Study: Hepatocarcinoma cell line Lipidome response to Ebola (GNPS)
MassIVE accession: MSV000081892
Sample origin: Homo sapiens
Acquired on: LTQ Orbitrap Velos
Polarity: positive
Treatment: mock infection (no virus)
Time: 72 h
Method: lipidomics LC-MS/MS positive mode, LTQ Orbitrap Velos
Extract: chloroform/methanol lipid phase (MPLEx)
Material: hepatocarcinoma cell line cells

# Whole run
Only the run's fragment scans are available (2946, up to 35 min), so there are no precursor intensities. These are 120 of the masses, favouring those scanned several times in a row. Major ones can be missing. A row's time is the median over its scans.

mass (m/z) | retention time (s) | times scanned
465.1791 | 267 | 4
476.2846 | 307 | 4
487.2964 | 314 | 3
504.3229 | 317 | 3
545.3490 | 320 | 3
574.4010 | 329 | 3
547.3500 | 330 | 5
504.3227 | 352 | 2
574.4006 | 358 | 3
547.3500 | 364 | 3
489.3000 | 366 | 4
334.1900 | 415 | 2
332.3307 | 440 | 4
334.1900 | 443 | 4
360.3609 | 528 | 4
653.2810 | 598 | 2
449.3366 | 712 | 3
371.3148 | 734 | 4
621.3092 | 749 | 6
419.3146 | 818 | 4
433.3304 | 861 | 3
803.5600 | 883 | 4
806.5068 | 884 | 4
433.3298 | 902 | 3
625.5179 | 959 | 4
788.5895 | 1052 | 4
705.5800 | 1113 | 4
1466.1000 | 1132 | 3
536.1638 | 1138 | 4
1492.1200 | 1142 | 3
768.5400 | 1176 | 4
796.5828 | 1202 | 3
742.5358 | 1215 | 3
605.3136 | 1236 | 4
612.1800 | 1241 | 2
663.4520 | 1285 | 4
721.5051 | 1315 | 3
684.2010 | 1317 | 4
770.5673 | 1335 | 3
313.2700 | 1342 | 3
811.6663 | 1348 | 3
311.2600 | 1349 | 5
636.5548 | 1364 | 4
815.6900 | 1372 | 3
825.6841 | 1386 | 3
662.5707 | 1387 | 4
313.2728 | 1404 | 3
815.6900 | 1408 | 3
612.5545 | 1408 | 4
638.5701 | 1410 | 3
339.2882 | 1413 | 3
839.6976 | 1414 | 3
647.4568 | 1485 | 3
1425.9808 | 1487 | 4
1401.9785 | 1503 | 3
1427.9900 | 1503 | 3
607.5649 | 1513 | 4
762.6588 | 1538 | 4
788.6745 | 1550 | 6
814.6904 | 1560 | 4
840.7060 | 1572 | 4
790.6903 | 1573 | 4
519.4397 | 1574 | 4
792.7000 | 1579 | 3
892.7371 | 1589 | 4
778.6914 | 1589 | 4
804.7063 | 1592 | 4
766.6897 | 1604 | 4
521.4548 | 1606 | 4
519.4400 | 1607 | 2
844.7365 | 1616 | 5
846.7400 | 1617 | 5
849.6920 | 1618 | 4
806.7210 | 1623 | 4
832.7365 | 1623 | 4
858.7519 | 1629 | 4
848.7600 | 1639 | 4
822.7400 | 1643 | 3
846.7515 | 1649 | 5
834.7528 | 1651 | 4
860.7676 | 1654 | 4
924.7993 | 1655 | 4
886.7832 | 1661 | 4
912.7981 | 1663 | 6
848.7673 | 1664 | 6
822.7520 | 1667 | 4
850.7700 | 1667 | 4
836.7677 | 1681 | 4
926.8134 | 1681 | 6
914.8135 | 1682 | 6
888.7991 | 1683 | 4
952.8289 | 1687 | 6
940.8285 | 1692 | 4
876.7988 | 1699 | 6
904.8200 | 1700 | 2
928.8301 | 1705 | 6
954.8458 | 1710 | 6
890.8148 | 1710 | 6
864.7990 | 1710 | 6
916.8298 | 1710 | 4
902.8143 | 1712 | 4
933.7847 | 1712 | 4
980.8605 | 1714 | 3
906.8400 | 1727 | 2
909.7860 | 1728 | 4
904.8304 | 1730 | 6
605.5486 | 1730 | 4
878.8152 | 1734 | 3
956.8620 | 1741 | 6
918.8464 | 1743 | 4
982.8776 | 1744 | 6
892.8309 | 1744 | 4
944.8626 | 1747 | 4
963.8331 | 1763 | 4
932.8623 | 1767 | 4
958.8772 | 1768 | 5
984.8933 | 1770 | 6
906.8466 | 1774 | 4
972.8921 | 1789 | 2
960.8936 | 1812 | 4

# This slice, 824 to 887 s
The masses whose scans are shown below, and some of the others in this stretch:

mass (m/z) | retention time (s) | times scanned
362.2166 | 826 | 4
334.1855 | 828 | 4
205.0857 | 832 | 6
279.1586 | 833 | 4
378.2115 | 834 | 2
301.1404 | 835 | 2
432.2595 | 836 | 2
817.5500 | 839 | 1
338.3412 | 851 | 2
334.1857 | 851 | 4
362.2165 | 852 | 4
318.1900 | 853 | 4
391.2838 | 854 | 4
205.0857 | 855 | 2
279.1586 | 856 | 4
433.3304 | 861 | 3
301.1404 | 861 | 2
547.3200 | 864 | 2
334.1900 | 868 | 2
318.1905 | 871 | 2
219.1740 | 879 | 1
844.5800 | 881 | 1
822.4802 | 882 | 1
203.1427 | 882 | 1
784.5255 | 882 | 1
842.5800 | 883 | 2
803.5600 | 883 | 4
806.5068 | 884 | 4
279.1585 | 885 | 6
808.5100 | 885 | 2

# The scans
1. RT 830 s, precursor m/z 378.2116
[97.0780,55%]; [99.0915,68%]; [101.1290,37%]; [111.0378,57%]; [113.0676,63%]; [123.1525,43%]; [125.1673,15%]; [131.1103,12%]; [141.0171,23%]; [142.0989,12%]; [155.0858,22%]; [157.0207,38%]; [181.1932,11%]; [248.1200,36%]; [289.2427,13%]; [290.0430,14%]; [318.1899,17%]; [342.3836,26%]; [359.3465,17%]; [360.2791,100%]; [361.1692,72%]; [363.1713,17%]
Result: Low-mass fragments fit 155.0858 C12H11+, 99.0915 C5H11N2+.

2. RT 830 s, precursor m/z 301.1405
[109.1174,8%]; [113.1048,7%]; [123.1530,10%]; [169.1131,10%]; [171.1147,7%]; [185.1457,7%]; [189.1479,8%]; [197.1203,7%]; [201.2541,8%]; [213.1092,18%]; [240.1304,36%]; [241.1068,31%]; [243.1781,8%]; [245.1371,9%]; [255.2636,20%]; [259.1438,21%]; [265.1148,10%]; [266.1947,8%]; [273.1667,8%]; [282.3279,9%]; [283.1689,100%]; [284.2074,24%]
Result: Best ion formula, uncertain: C16H22NaO4+. A better scan would help confirm this. Much of the strong signal is not assigned to this ion.

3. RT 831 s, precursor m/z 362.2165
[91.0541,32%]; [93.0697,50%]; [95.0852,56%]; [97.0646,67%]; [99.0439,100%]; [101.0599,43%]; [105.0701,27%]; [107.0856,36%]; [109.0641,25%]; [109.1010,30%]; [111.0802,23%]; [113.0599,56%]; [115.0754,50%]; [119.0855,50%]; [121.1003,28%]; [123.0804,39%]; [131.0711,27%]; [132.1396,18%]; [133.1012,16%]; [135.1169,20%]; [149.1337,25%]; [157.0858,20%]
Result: Ion C17H32NO7+, likely [M+NH4]+ of C17H28O7; structure open. Confidence 0.75.
Peak formulas, by exact mass:
157.0858 C8H13O3+
135.1169 C10H15+
133.1012 C10H13+
131.0711 C6H11O3+
123.0804 C8H11O+
121.1003 C9H13+
119.0855 C9H11+
115.0754 C6H11O2+
113.0599 C6H9O2+
111.0802 C7H11O+
109.1010 C8H13+
109.0641 C7H9O+
107.0856 C8H11+
105.0701 C8H9+
101.0599 C5H9O2+
99.0439 C5H7O2+
97.0646 C6H9O+
95.0852 C7H11+
93.0697 C7H9+
91.0541 C7H7+

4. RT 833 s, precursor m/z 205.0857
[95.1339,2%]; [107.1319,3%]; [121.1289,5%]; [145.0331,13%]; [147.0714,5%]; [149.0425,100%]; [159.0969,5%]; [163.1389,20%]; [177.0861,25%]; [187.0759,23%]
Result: Best ion formula, uncertain: C12H13O3+. A better scan would help confirm this. Much of the strong signal is not assigned to this ion.

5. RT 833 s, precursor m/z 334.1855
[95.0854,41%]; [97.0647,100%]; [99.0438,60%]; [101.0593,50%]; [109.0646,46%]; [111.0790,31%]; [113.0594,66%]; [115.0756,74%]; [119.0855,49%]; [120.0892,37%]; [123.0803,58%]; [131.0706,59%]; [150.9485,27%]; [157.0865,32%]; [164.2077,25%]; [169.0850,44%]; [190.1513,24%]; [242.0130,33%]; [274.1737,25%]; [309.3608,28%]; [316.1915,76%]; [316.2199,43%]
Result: Best ion formula, uncertain: C15H28NO7+. This spectrum alone may not be enough to confirm it. Confidence 0.79.
Peak formulas, by exact mass:
169.0850 C9H13O3+
157.0865 C8H13O3+
131.0706 C6H11O3+
123.0803 C8H11O+
119.0855 C9H11+
115.0756 C6H11O2+
113.0594 C6H9O2+
109.0646 C7H9O+
101.0593 C5H9O2+
99.0438 C5H7O2+
97.0647 C6H9O+
95.0854 C7H11+

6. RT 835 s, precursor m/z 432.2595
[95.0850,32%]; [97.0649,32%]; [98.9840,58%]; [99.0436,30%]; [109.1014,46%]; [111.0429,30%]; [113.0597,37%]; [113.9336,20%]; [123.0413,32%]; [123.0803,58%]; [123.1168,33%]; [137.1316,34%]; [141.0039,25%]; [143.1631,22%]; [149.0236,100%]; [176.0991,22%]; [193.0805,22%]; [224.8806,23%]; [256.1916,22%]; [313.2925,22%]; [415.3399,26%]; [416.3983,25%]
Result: Low-mass fragments fit 123.1168 C9H15+, 123.0803 C8H11O+, 113.0597 C6H9O2+, 109.1014 C8H13+, 97.0649 C6H9O+, 95.0850 C7H11+.

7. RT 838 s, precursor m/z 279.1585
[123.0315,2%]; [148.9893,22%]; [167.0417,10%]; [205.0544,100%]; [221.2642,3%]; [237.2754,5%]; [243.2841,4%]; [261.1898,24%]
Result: Ion formula C16H23O4+; adduct and structure open. A better scan would help confirm this. Much of the strong signal is not assigned to this ion.

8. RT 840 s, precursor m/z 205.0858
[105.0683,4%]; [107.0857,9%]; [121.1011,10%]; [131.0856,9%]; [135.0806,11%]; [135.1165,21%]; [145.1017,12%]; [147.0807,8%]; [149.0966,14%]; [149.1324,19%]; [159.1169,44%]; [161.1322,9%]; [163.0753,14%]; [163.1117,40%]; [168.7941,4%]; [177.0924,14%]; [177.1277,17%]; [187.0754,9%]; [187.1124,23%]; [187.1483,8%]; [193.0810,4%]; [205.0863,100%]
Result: Best ion formula, uncertain: C12H13O3+. A better scan would help confirm this.

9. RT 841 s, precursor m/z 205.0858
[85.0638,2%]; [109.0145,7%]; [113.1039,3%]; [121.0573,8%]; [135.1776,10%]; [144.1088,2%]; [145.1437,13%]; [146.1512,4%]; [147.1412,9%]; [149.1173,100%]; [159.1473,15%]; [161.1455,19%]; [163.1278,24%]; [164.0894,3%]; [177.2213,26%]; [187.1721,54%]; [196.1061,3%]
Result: Best ion formula, uncertain: C12H13O3+. A better scan would help confirm this. Much of the strong signal is not assigned to this ion.

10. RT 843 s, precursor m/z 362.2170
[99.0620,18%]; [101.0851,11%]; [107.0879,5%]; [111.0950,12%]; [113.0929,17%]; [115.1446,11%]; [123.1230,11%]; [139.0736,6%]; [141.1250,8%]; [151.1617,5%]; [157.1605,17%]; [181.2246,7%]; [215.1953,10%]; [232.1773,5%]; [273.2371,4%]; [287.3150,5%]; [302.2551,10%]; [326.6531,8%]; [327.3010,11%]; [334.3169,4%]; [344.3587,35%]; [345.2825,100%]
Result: Ion formula C17H32NO7+; adduct and structure open. A better scan would help confirm this. Much of the strong signal is not assigned to this ion.

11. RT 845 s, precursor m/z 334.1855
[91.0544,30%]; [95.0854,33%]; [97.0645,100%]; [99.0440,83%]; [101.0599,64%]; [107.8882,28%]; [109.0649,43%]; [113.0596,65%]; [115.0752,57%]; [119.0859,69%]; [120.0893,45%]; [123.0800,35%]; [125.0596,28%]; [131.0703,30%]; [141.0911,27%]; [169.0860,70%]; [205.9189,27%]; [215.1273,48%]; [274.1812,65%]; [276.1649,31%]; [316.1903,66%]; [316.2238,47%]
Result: Best ion formula, uncertain: C15H28NO7+. This spectrum alone may not be enough to confirm it. Confidence 0.79.
Peak formulas, by exact mass:
215.1273 C11H19O4+
169.0860 C9H13O3+
141.0911 C8H13O2+
131.0703 C6H11O3+
125.0596 C7H9O2+
123.0800 C8H11O+
119.0859 C9H11+
115.0752 C6H11O2+
113.0596 C6H9O2+
109.0649 C7H9O+
101.0599 C5H9O2+
99.0440 C5H7O2+
97.0645 C6H9O+
95.0854 C7H11+
91.0544 C7H7+

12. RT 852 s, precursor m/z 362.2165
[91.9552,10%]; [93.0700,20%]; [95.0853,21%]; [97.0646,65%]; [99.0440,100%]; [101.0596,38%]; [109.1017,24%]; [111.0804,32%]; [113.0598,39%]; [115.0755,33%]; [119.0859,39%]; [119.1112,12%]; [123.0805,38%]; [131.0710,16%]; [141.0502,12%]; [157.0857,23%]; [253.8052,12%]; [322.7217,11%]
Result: Best ion formula, uncertain: C17H32NO7+. Confidence 0.59.
Peak formulas, by exact mass:
157.0857 C8H13O3+
131.0710 C6H11O3+
123.0805 C8H11O+
119.0859 C9H11+
115.0755 C6H11O2+
113.0598 C6H9O2+
111.0804 C7H11O+
109.1017 C8H13+
101.0596 C5H9O2+
99.0440 C5H7O2+
97.0646 C6H9O+
95.0853 C7H11+
93.0700 C7H9+

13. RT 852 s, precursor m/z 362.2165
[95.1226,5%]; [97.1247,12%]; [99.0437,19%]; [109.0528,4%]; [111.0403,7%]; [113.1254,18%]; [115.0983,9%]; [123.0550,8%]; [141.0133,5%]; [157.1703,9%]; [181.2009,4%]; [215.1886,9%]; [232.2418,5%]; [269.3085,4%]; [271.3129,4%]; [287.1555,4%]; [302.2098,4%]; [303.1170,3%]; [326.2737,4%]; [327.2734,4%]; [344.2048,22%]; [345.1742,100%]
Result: Ion formula C17H32NO7+; adduct and structure open. A better scan would help confirm this. Much of the strong signal is not assigned to this ion.

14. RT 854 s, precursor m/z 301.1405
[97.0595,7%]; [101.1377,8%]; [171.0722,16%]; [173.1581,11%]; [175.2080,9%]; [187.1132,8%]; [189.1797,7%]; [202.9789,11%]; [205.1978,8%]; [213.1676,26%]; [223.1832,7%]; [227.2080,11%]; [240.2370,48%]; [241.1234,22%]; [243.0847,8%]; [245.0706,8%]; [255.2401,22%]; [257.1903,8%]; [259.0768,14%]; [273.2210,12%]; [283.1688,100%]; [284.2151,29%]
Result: Best ion formula, uncertain: C16H22NaO4+. Much of the strong signal is not assigned to this ion.

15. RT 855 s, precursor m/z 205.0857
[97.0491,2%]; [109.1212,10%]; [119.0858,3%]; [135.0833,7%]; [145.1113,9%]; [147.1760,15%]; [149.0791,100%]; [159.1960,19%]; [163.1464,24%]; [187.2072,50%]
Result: Best ion formula, uncertain: C12H13O3+. A better scan would help confirm this. Much of the strong signal is not assigned to this ion.

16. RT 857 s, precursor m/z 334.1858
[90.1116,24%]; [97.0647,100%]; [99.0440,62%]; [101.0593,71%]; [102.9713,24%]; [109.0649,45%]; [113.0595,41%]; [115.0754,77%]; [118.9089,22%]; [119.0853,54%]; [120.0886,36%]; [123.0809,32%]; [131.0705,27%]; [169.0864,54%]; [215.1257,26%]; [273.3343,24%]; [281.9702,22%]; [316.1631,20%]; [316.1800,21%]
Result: Best ion formula, uncertain: C15H28NO7+. This spectrum alone may not be enough to confirm it. Confidence 0.75.
Peak formulas, by exact mass:
169.0864 C9H13O3+
131.0705 C6H11O3+
123.0809 C8H11O+
119.0853 C9H11+
115.0754 C6H11O2+
113.0595 C6H9O2+
109.0649 C7H9O+
101.0593 C5H9O2+
99.0440 C5H7O2+
97.0647 C6H9O+

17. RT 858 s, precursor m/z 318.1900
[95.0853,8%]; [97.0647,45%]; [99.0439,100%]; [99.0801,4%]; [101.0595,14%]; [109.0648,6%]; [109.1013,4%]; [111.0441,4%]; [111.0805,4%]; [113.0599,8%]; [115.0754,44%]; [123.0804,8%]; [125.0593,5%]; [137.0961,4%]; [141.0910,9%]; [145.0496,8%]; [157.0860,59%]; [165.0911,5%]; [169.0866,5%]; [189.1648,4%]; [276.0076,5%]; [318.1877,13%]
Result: Ion C15H28NO6+, likely [M+NH4]+ of C15H24O6; structure open. Confidence 0.87.
Structure candidates for C15H24O6 [M+NH4]+, most likely first:
CC=COC1C(C2COC(C)(C)O2)OC2OC(C)(C)OC21 0.11
something else 0.89
Peak formulas, by exact mass:
318.1877 C15H28NO6+ (precursor)
169.0866 C9H13O3+
165.0911 C10H13O2+
157.0860 C8H13O3+
145.0496 C6H9O4+
141.0910 C8H13O2+
125.0593 C7H9O2+
123.0804 C8H11O+
115.0754 C6H11O2+
113.0599 C6H9O2+
111.0805 C7H11O+
111.0441 C6H7O2+
109.1013 C8H13+
109.0648 C7H9O+
101.0595 C5H9O2+
99.0439 C5H7O2+
97.0647 C6H9O+
95.0853 C7H11+

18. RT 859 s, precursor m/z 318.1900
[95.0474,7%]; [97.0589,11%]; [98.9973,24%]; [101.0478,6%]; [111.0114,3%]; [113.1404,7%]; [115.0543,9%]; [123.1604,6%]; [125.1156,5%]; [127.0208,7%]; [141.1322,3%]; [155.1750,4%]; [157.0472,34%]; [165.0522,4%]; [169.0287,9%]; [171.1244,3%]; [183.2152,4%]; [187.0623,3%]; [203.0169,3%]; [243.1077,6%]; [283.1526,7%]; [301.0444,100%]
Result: Ion formula C15H28NO6+; adduct and structure open. A better scan would help confirm this. Much of the strong signal is not assigned to this ion.

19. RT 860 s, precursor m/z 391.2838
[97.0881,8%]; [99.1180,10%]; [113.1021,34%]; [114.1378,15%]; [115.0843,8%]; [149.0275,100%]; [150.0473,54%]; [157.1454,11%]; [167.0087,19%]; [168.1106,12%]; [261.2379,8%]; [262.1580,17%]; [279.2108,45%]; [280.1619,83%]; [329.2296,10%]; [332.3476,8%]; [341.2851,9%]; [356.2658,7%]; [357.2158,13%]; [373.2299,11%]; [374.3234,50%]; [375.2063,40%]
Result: Best ion formula, uncertain: C24H39O4+. Much of the strong signal is not assigned to this ion.

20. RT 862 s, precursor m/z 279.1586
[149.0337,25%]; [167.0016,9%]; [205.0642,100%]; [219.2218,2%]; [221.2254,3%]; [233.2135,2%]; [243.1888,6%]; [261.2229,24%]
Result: Ion formula C16H23O4+; adduct and structure open. A better scan would help confirm this. Much of the strong signal is not assigned to this ion.

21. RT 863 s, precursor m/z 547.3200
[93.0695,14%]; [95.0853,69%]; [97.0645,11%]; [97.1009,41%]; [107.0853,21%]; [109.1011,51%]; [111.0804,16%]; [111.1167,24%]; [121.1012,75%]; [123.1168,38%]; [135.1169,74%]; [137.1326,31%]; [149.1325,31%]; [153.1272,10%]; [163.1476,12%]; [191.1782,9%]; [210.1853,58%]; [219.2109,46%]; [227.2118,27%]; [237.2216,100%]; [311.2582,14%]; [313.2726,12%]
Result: Low-mass fragments fit 163.1476 C12H19+, 153.1272 C10H17O+, 149.1325 C11H17+, 137.1326 C10H17+, 135.1169 C10H15+, 123.1168 C9H15+, 121.1012 C9H13+, 111.1167 C8H15+, 111.0804 C7H11O+, 109.1011 C8H13+, 107.0853 C8H11+, 97.1009 C7H13+, 97.0645 C6H9O+, 95.0853 C7H11+, 93.0695 C7H9+. Formula candidates: C26H47N2O10+, score 0.19.

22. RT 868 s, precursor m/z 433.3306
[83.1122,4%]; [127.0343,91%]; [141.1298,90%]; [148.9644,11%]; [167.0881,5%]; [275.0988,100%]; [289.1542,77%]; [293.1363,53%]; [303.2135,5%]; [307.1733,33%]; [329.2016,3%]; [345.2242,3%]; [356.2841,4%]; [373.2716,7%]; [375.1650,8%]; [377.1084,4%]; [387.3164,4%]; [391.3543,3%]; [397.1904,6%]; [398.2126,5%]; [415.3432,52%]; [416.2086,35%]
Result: Best ion formula, uncertain: C27H45O4+. A better scan would help confirm this. Much of the strong signal is not assigned to this ion.

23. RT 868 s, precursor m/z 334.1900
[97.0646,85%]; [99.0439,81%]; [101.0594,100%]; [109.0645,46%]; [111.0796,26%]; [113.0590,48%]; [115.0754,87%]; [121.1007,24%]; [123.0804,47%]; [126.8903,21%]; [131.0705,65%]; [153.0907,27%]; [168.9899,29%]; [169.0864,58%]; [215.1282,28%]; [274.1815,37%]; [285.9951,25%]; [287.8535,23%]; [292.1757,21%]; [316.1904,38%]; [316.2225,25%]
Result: Low-mass fragments fit 169.0864 C9H13O3+, 131.0705 C6H11O3+, 123.0804 C8H11O+, 121.1007 C9H13+, 115.0754 C6H11O2+, 109.0645 C7H9O+, 101.0594 C5H9O2+, 99.0439 C5H7O2+, 97.0646 C6H9O+.

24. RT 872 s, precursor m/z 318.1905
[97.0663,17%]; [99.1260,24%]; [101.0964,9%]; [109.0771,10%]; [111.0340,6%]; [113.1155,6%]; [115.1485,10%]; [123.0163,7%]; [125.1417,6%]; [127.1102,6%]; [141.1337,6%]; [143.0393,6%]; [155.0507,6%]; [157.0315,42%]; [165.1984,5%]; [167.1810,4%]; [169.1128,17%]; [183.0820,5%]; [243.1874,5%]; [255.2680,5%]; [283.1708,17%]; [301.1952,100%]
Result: Ion formula C15H28NO6+; adduct and structure open. A better scan would help confirm this. Much of the strong signal is not assigned to this ion.

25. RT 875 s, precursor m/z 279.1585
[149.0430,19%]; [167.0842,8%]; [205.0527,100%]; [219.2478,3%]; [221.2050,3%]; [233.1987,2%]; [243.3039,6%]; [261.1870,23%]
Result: Ion formula C16H23O4+; adduct and structure open. A better scan would help confirm this. Much of the strong signal is not assigned to this ion.

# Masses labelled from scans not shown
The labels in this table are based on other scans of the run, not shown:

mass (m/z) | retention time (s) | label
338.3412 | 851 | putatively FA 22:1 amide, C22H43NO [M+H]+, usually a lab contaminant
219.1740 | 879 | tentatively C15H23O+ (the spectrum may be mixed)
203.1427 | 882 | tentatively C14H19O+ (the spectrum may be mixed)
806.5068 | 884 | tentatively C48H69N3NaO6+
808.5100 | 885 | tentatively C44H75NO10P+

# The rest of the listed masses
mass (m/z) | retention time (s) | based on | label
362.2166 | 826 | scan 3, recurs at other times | probably C17H28O7 [M+NH4]+ (perhaps background, or a peak's tail)
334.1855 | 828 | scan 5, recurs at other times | tentatively C15H28NO7+ (perhaps background, or a peak's tail)
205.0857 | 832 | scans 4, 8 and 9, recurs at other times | tentatively C12H13O3+ (the spectrum may be mixed) (perhaps background, or a peak's tail)
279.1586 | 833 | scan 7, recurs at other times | probably C16H23O4+ (the spectrum may be mixed) (perhaps background, or a peak's tail)
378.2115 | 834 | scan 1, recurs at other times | unassigned (perhaps background, or a peak's tail)
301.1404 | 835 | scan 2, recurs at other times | tentatively C16H22NaO4+ (the spectrum may be mixed) (perhaps background, or a peak's tail)
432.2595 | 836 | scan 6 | unassigned
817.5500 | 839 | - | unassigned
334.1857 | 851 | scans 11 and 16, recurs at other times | tentatively C15H28NO7+ (perhaps background, or a peak's tail)
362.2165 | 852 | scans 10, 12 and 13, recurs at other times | probably C17H32NO7+ (the spectrum may be mixed) (perhaps background, or a peak's tail)
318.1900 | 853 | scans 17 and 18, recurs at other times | probably C15H24O6 [M+NH4]+ (perhaps background, or a peak's tail)
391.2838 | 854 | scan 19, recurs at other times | tentatively C24H39O4+ (the spectrum may be mixed) (perhaps background, or a peak's tail)
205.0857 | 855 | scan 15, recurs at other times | tentatively C12H13O3+ (the spectrum may be mixed) (perhaps background, or a peak's tail)
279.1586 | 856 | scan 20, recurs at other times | probably C16H23O4+ (the spectrum may be mixed) (perhaps background, or a peak's tail)
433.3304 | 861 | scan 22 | tentatively C27H45O4+ (the spectrum may be mixed)
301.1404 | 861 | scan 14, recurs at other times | tentatively C16H22NaO4+ (the spectrum may be mixed) (perhaps background, or a peak's tail)
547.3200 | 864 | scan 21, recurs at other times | unassigned (perhaps background, or a peak's tail)
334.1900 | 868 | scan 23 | unassigned
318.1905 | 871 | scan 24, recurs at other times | probably C15H28NO6+ (the spectrum may be mixed) (perhaps background, or a peak's tail)
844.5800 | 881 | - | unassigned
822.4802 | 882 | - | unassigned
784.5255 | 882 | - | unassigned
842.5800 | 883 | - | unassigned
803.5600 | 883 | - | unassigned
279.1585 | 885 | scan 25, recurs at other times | probably C16H23O4+ (the spectrum may be mixed) (perhaps background, or a peak's tail)